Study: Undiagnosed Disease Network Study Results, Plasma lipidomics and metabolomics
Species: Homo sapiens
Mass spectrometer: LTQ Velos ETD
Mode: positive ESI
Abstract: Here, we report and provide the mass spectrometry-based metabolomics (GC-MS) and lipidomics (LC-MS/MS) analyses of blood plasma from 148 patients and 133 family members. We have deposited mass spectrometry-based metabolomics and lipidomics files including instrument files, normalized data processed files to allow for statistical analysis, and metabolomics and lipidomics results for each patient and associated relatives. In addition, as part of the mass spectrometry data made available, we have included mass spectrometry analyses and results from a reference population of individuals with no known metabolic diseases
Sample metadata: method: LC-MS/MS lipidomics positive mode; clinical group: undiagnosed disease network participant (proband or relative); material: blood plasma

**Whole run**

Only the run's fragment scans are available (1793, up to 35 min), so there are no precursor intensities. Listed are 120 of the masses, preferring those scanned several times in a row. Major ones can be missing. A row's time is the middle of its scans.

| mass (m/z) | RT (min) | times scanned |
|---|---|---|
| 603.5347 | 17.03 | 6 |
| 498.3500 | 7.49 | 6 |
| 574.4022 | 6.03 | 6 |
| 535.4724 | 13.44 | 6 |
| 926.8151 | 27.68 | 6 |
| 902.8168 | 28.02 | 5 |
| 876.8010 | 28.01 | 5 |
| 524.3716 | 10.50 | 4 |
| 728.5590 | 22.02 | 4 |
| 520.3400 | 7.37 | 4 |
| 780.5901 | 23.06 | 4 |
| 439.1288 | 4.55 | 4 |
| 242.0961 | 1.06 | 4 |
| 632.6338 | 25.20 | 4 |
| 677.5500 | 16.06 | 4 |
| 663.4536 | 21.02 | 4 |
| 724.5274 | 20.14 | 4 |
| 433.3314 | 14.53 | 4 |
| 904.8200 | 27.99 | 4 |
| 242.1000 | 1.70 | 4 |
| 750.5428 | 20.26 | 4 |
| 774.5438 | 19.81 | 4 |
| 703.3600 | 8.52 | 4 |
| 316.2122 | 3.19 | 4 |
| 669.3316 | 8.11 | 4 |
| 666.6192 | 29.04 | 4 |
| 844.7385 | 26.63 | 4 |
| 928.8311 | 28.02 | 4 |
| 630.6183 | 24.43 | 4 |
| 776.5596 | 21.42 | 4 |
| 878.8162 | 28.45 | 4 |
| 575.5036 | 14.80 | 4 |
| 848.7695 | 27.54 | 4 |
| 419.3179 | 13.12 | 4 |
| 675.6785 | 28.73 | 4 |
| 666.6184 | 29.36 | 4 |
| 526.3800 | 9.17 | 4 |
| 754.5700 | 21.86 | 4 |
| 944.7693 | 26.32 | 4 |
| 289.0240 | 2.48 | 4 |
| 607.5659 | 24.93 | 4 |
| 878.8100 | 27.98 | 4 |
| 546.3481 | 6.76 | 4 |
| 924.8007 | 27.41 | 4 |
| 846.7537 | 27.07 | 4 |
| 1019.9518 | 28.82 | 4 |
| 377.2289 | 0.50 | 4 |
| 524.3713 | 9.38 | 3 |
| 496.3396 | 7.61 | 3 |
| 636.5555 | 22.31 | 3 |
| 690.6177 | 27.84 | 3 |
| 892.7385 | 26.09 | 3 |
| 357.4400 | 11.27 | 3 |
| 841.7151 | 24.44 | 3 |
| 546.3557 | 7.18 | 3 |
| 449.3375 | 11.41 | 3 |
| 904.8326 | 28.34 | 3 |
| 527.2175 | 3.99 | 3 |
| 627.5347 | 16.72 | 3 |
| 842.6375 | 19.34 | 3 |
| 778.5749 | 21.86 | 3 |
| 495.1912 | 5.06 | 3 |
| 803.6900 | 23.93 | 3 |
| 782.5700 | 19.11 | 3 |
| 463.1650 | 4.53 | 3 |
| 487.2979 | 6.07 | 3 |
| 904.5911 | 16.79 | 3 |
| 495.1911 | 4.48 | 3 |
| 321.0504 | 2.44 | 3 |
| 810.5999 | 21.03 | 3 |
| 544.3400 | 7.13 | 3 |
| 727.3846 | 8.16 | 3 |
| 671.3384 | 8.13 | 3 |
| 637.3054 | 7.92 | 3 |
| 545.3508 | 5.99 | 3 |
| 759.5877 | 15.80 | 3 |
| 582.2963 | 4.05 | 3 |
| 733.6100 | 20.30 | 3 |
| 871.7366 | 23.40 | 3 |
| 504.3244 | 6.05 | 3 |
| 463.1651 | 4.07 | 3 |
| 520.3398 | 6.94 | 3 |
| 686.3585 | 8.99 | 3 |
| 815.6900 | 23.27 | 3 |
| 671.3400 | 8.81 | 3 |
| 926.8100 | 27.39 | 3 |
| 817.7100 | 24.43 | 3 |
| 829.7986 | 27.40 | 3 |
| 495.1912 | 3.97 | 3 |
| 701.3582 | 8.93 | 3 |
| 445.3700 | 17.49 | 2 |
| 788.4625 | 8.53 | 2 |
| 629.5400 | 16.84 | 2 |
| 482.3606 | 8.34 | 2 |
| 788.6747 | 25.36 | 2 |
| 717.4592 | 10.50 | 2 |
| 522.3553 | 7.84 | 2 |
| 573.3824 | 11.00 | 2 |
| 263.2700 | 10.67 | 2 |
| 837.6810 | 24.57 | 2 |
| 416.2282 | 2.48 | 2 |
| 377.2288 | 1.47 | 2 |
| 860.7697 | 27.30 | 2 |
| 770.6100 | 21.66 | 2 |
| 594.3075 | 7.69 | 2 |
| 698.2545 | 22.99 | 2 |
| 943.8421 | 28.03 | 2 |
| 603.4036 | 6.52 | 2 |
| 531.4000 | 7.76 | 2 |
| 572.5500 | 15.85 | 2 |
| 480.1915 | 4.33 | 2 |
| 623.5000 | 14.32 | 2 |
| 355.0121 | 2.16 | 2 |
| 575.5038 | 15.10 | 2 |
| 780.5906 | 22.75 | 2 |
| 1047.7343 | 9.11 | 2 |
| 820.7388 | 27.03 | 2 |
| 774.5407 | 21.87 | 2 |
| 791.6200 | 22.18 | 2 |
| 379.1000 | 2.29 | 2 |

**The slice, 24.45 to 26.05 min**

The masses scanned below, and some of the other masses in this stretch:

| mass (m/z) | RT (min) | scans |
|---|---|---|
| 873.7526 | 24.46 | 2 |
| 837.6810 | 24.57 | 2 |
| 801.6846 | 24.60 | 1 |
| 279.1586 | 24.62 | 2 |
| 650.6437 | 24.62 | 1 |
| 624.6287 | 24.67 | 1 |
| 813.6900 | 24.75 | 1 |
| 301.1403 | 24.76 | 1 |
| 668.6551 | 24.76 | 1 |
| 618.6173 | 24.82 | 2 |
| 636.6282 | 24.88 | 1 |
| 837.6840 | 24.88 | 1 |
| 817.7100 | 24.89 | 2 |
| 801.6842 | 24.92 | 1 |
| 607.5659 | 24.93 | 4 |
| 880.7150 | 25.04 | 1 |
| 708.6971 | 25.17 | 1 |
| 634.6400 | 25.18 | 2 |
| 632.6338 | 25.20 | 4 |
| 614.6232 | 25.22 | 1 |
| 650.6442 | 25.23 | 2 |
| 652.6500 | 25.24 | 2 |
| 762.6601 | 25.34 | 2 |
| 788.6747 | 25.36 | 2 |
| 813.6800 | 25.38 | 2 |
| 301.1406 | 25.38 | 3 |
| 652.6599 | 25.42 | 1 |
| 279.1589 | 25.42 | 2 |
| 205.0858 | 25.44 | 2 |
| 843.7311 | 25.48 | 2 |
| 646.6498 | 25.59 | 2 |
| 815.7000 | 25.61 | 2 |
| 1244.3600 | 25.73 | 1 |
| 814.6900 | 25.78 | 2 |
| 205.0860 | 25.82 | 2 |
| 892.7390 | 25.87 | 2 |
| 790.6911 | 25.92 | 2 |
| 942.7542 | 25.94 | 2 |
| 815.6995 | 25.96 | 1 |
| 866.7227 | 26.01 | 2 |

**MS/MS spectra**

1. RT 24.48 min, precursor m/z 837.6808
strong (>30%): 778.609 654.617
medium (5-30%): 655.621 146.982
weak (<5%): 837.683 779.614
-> Likely the lipid SM 42:1;O2 (C47H95N2O6P, [M+Na]+). (p = 0.82).
Peak formulas, by exact mass:
- m/z 146.982 C2H5NaO4P+
- m/z 778.609 C44H86NNaO6P+ loss of C3H9N
- m/z 837.683 precursor

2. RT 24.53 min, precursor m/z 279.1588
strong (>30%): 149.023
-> Ion C16H23O4+, likely [M+H]+ of C16H22O4; structure open. (p = 0.88). Class: Benzene and substituted derivatives.
Peak formulas, by exact mass:
- m/z 149.023 C8H5O3+
Structure candidates for C16H22O4 [M+H]+, most likely first:
- Dibutyl phthalate, CCCCOC(=O)c1ccccc1C(=O)OCCCC 27%
- Diisobutyl phthalate, CC(C)COC(=O)c1ccccc1C(=O)OCC(C)C 5%
- Octyl hydrogen phthalate, CCCCCCCCOC(=O)c1ccccc1C(=O)O 5%
- something else 63%

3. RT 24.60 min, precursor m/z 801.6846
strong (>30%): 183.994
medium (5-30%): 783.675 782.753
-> Tentative composition C46H94N2O6P+. A better scan would help confirm this.

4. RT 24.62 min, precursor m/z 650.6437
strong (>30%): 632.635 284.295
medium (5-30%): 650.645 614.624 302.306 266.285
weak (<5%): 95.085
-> A weak lead: Cer 42:1;O2, C42H83NO3, [M+H]+. (p = 0.67).
Peak formulas, by exact mass:
- m/z 266.285 C18H36N+
- m/z 284.295 C18H38NO+
- m/z 302.306 C18H40NO2+
- m/z 614.624 C42H80NO+ loss of 2 H2O
- m/z 632.635 C42H82NO2+ loss of H2O
- m/z 650.645 precursor

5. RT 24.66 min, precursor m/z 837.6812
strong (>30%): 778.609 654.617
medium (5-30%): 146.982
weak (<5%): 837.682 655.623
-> Likely the lipid SM 42:1;O2 (C47H95N2O6P, [M+Na]+). (p = 0.83).
Peak formulas, by exact mass:
- m/z 146.982 C2H5NaO4P+
- m/z 778.609 C44H86NNaO6P+ loss of C3H9N
- m/z 837.682 precursor

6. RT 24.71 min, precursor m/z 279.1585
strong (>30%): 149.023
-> Ion C16H23O4+, likely [M+H]+ of C16H22O4; structure open. (p = 0.77). Class: Benzene and substituted derivatives.
Peak formulas, by exact mass:
- m/z 149.023 C8H5O3+
Structure candidates for C16H22O4 [M+H]+, most likely first:
- Dibutyl phthalate, CCCCOC(=O)c1ccccc1C(=O)OCCCC 27%
- Diisobutyl phthalate, CC(C)COC(=O)c1ccccc1C(=O)OCC(C)C 5%
- Octyl hydrogen phthalate, CCCCCCCCOC(=O)c1ccccc1C(=O)O 5%
- something else 63%

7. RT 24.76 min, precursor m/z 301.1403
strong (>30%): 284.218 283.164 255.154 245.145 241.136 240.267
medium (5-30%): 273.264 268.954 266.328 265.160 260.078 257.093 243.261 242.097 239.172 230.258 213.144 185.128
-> Tentative composition C16H22NaO4+. A better scan would help confirm this. Much of the strong signal is not assigned to this ion.

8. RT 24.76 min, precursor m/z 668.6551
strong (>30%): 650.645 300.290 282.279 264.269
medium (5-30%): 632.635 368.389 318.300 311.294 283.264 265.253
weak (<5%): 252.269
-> Likely the lipid Cer 42:0;O3 (C42H85NO4, [M+H]+). (p = 0.75).
Peak formulas, by exact mass:
- m/z 252.269 C17H34N+
- m/z 264.269 C18H34N+
- m/z 265.253 C18H33O+
- m/z 282.279 C18H36NO+
- m/z 283.264 C18H35O2+
- m/z 300.290 C18H38NO2+
- m/z 311.294 C20H39O2+
- m/z 318.300 C18H40NO3+
- m/z 368.389 C24H50NO+
- m/z 632.635 C42H82NO2+ loss of 2 H2O
- m/z 650.645 C42H84NO3+ loss of H2O

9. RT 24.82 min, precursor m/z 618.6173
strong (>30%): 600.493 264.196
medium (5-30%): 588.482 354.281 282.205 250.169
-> The ion is C41H80NO2+. A better scan would help confirm this. Much of the strong signal is not assigned to this ion.

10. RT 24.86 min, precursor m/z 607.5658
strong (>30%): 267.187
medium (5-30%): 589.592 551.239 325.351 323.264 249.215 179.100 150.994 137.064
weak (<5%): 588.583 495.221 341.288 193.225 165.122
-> The ion is C39H75O4+. A better scan would help confirm this.

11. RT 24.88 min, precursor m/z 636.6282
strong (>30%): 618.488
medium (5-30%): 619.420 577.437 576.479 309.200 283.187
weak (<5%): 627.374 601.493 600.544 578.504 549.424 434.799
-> Tentative composition C41H82NO3+. A better scan would help confirm this. Much of the strong signal is not assigned to this ion.

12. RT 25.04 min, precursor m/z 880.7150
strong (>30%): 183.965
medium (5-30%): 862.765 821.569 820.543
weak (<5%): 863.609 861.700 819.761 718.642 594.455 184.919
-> Tentative composition C52H99NO7P+. A better scan would help confirm this.

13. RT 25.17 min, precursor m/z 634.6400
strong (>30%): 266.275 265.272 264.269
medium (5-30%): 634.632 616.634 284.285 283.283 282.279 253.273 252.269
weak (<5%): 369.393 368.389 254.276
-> Tentative composition C42H82NO2+. The selected precursor is its M+2 isotope peak.

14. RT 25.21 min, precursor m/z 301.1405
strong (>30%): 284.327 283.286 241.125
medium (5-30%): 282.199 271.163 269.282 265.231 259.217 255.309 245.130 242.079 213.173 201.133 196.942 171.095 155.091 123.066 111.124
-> Tentative composition C16H22NaO4+. A better scan would help confirm this. Much of the strong signal is not assigned to this ion.

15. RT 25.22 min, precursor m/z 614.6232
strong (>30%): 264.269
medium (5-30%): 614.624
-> A weak lead: Cer 42:1;O2, C42H83NO3, [M+H-2H2O]+. (p = 0.59).
Peak formulas, by exact mass:
- m/z 264.269 C18H34N+
- m/z 614.624 precursor

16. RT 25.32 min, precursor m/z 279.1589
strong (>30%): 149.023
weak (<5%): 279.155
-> Ion C16H23O4+, likely [M+H]+ of C16H22O4; structure open. (p = 0.88). Class: Benzene and substituted derivatives.
Peak formulas, by exact mass:
- m/z 149.023 C8H5O3+
Structure candidates for C16H22O4 [M+H]+, most likely first:
- Dibutyl phthalate, CCCCOC(=O)c1ccccc1C(=O)OCCCC 27%
- Diisobutyl phthalate, CC(C)COC(=O)c1ccccc1C(=O)OCC(C)C 5%
- Octyl hydrogen phthalate, CCCCCCCCOC(=O)c1ccccc1C(=O)O 5%
- something else 63%

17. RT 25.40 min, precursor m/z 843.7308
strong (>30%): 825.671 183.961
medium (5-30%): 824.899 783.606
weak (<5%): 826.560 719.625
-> The ion is C49H100N2O6P+. A better scan would help confirm this. Much of the strong signal is not assigned to this ion.

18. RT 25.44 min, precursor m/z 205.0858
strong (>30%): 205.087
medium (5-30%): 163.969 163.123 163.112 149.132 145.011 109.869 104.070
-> Tentative composition C12H13O3+.

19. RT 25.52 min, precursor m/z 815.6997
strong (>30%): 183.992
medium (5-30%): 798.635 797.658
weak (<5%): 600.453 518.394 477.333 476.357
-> Tentative composition C47H96N2O6P+. A better scan would help confirm this. (p = 0.88).
Peak formulas, by exact mass:
- m/z 183.992 C7H5O4P+•

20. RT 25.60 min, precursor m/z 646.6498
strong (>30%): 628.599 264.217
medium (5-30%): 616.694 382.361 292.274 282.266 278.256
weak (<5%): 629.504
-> Tentative composition C43H84NO2+. A better scan would help confirm this. Much of the strong signal is not assigned to this ion.

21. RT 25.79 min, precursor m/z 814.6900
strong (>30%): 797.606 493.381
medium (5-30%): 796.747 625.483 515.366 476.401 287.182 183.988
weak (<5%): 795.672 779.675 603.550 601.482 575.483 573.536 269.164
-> Tentative composition C51H92NO6+. A better scan would help confirm this.

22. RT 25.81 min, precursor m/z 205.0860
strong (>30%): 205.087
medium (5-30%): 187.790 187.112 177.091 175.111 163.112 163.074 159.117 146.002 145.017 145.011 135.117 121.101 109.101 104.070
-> Tentative composition C12H13O3+. A better scan would help confirm this.

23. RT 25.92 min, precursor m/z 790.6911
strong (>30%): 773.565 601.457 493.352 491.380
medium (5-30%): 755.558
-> Tentative composition C49H92NO6+. Much of the strong signal is not assigned to this ion.

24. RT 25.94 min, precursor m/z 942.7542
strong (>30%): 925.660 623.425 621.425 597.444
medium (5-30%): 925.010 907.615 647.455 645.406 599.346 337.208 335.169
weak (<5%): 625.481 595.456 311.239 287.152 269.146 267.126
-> Tentative composition C61H100NO6+. Much of the strong signal is not assigned to this ion.

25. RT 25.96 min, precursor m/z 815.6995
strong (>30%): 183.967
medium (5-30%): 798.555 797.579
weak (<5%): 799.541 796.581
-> Tentative composition C47H96N2O6P+. A better scan would help confirm this.

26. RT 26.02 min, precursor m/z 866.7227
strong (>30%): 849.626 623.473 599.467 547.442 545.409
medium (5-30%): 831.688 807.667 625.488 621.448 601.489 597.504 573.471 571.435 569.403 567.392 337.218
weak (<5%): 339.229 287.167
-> Tentative composition C55H96NO6+.

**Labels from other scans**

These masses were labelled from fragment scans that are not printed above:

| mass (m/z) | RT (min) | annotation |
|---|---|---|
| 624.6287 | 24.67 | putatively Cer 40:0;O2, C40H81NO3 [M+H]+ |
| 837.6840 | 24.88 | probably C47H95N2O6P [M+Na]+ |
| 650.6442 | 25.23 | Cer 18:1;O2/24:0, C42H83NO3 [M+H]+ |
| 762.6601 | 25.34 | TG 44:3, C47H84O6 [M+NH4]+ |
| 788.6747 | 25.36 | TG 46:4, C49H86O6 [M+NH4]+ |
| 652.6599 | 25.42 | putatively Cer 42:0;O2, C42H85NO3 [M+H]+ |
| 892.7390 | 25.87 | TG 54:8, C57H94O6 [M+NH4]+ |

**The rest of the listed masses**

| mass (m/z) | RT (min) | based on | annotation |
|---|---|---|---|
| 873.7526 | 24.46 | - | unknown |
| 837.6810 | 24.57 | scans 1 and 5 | likely SM 42:1;O2, C47H95N2O6P [M+Na]+ |
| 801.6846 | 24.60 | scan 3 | tentatively C46H94N2O6P+ |
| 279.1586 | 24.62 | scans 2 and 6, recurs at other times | probably C16H22O4 [M+H]+ (perhaps background, or a peak's tail) |
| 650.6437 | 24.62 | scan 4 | tentatively Cer 42:1;O2, C42H83NO3 [M+H]+ |
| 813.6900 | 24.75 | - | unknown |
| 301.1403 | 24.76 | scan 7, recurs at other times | tentatively C16H22NaO4+ (the spectrum may be mixed) (perhaps background, or a peak's tail) |
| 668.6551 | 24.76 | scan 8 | likely Cer 42:0;O3, C42H85NO4 [M+H]+ |
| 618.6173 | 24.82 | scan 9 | probably C41H80NO2+ (the spectrum may be mixed) |
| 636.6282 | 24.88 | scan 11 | tentatively C41H82NO3+ (the spectrum may be mixed) |
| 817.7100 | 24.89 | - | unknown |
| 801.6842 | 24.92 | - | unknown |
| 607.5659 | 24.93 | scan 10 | probably C39H75O4+ |
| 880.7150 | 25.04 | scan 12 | tentatively C52H99NO7P+ |
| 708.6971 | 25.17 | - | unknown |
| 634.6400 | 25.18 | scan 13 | perhaps an isotope peak of C42H82NO2+ |
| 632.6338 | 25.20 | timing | probably [M+H-H2O]+ of the molecule that gives 650.6442 (Cer 18:1;O2/24:0) |
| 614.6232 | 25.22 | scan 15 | tentatively Cer 42:1;O2, C42H83NO3 [M+H-2H2O]+ |
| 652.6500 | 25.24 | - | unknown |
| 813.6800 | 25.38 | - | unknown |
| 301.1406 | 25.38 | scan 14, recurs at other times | tentatively C16H22NaO4+ (the spectrum may be mixed) (perhaps background, or a peak's tail) |
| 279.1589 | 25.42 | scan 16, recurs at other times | probably C16H22O4 [M+H]+ (perhaps background, or a peak's tail) |
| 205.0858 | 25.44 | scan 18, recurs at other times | tentatively C12H13O3+ (perhaps background, or a peak's tail) |
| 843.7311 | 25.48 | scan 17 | probably C49H100N2O6P+ (the spectrum may be mixed) |
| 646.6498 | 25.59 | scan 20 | tentatively C43H84NO2+ (the spectrum may be mixed) |
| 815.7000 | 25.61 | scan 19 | tentatively C47H96N2O6P+ |
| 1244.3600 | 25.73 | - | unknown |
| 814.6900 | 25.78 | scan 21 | tentatively C51H92NO6+ |
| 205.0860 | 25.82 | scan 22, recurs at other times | tentatively C12H13O3+ (perhaps background, or a peak's tail) |
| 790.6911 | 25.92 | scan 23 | tentatively C49H92NO6+ (the spectrum may be mixed) |
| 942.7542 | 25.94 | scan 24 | tentatively C61H100NO6+ (the spectrum may be mixed) |
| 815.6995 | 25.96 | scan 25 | tentatively C47H96N2O6P+ |
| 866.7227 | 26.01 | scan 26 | tentatively C55H96NO6+ |

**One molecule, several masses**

- At 25.23 min, 2 masses probably come from one molecule, Cer 18:1;O2/24:0 (C42H83NO3): 650.6442 [M+H]+ and 632.6338 [M+H-H2O]+.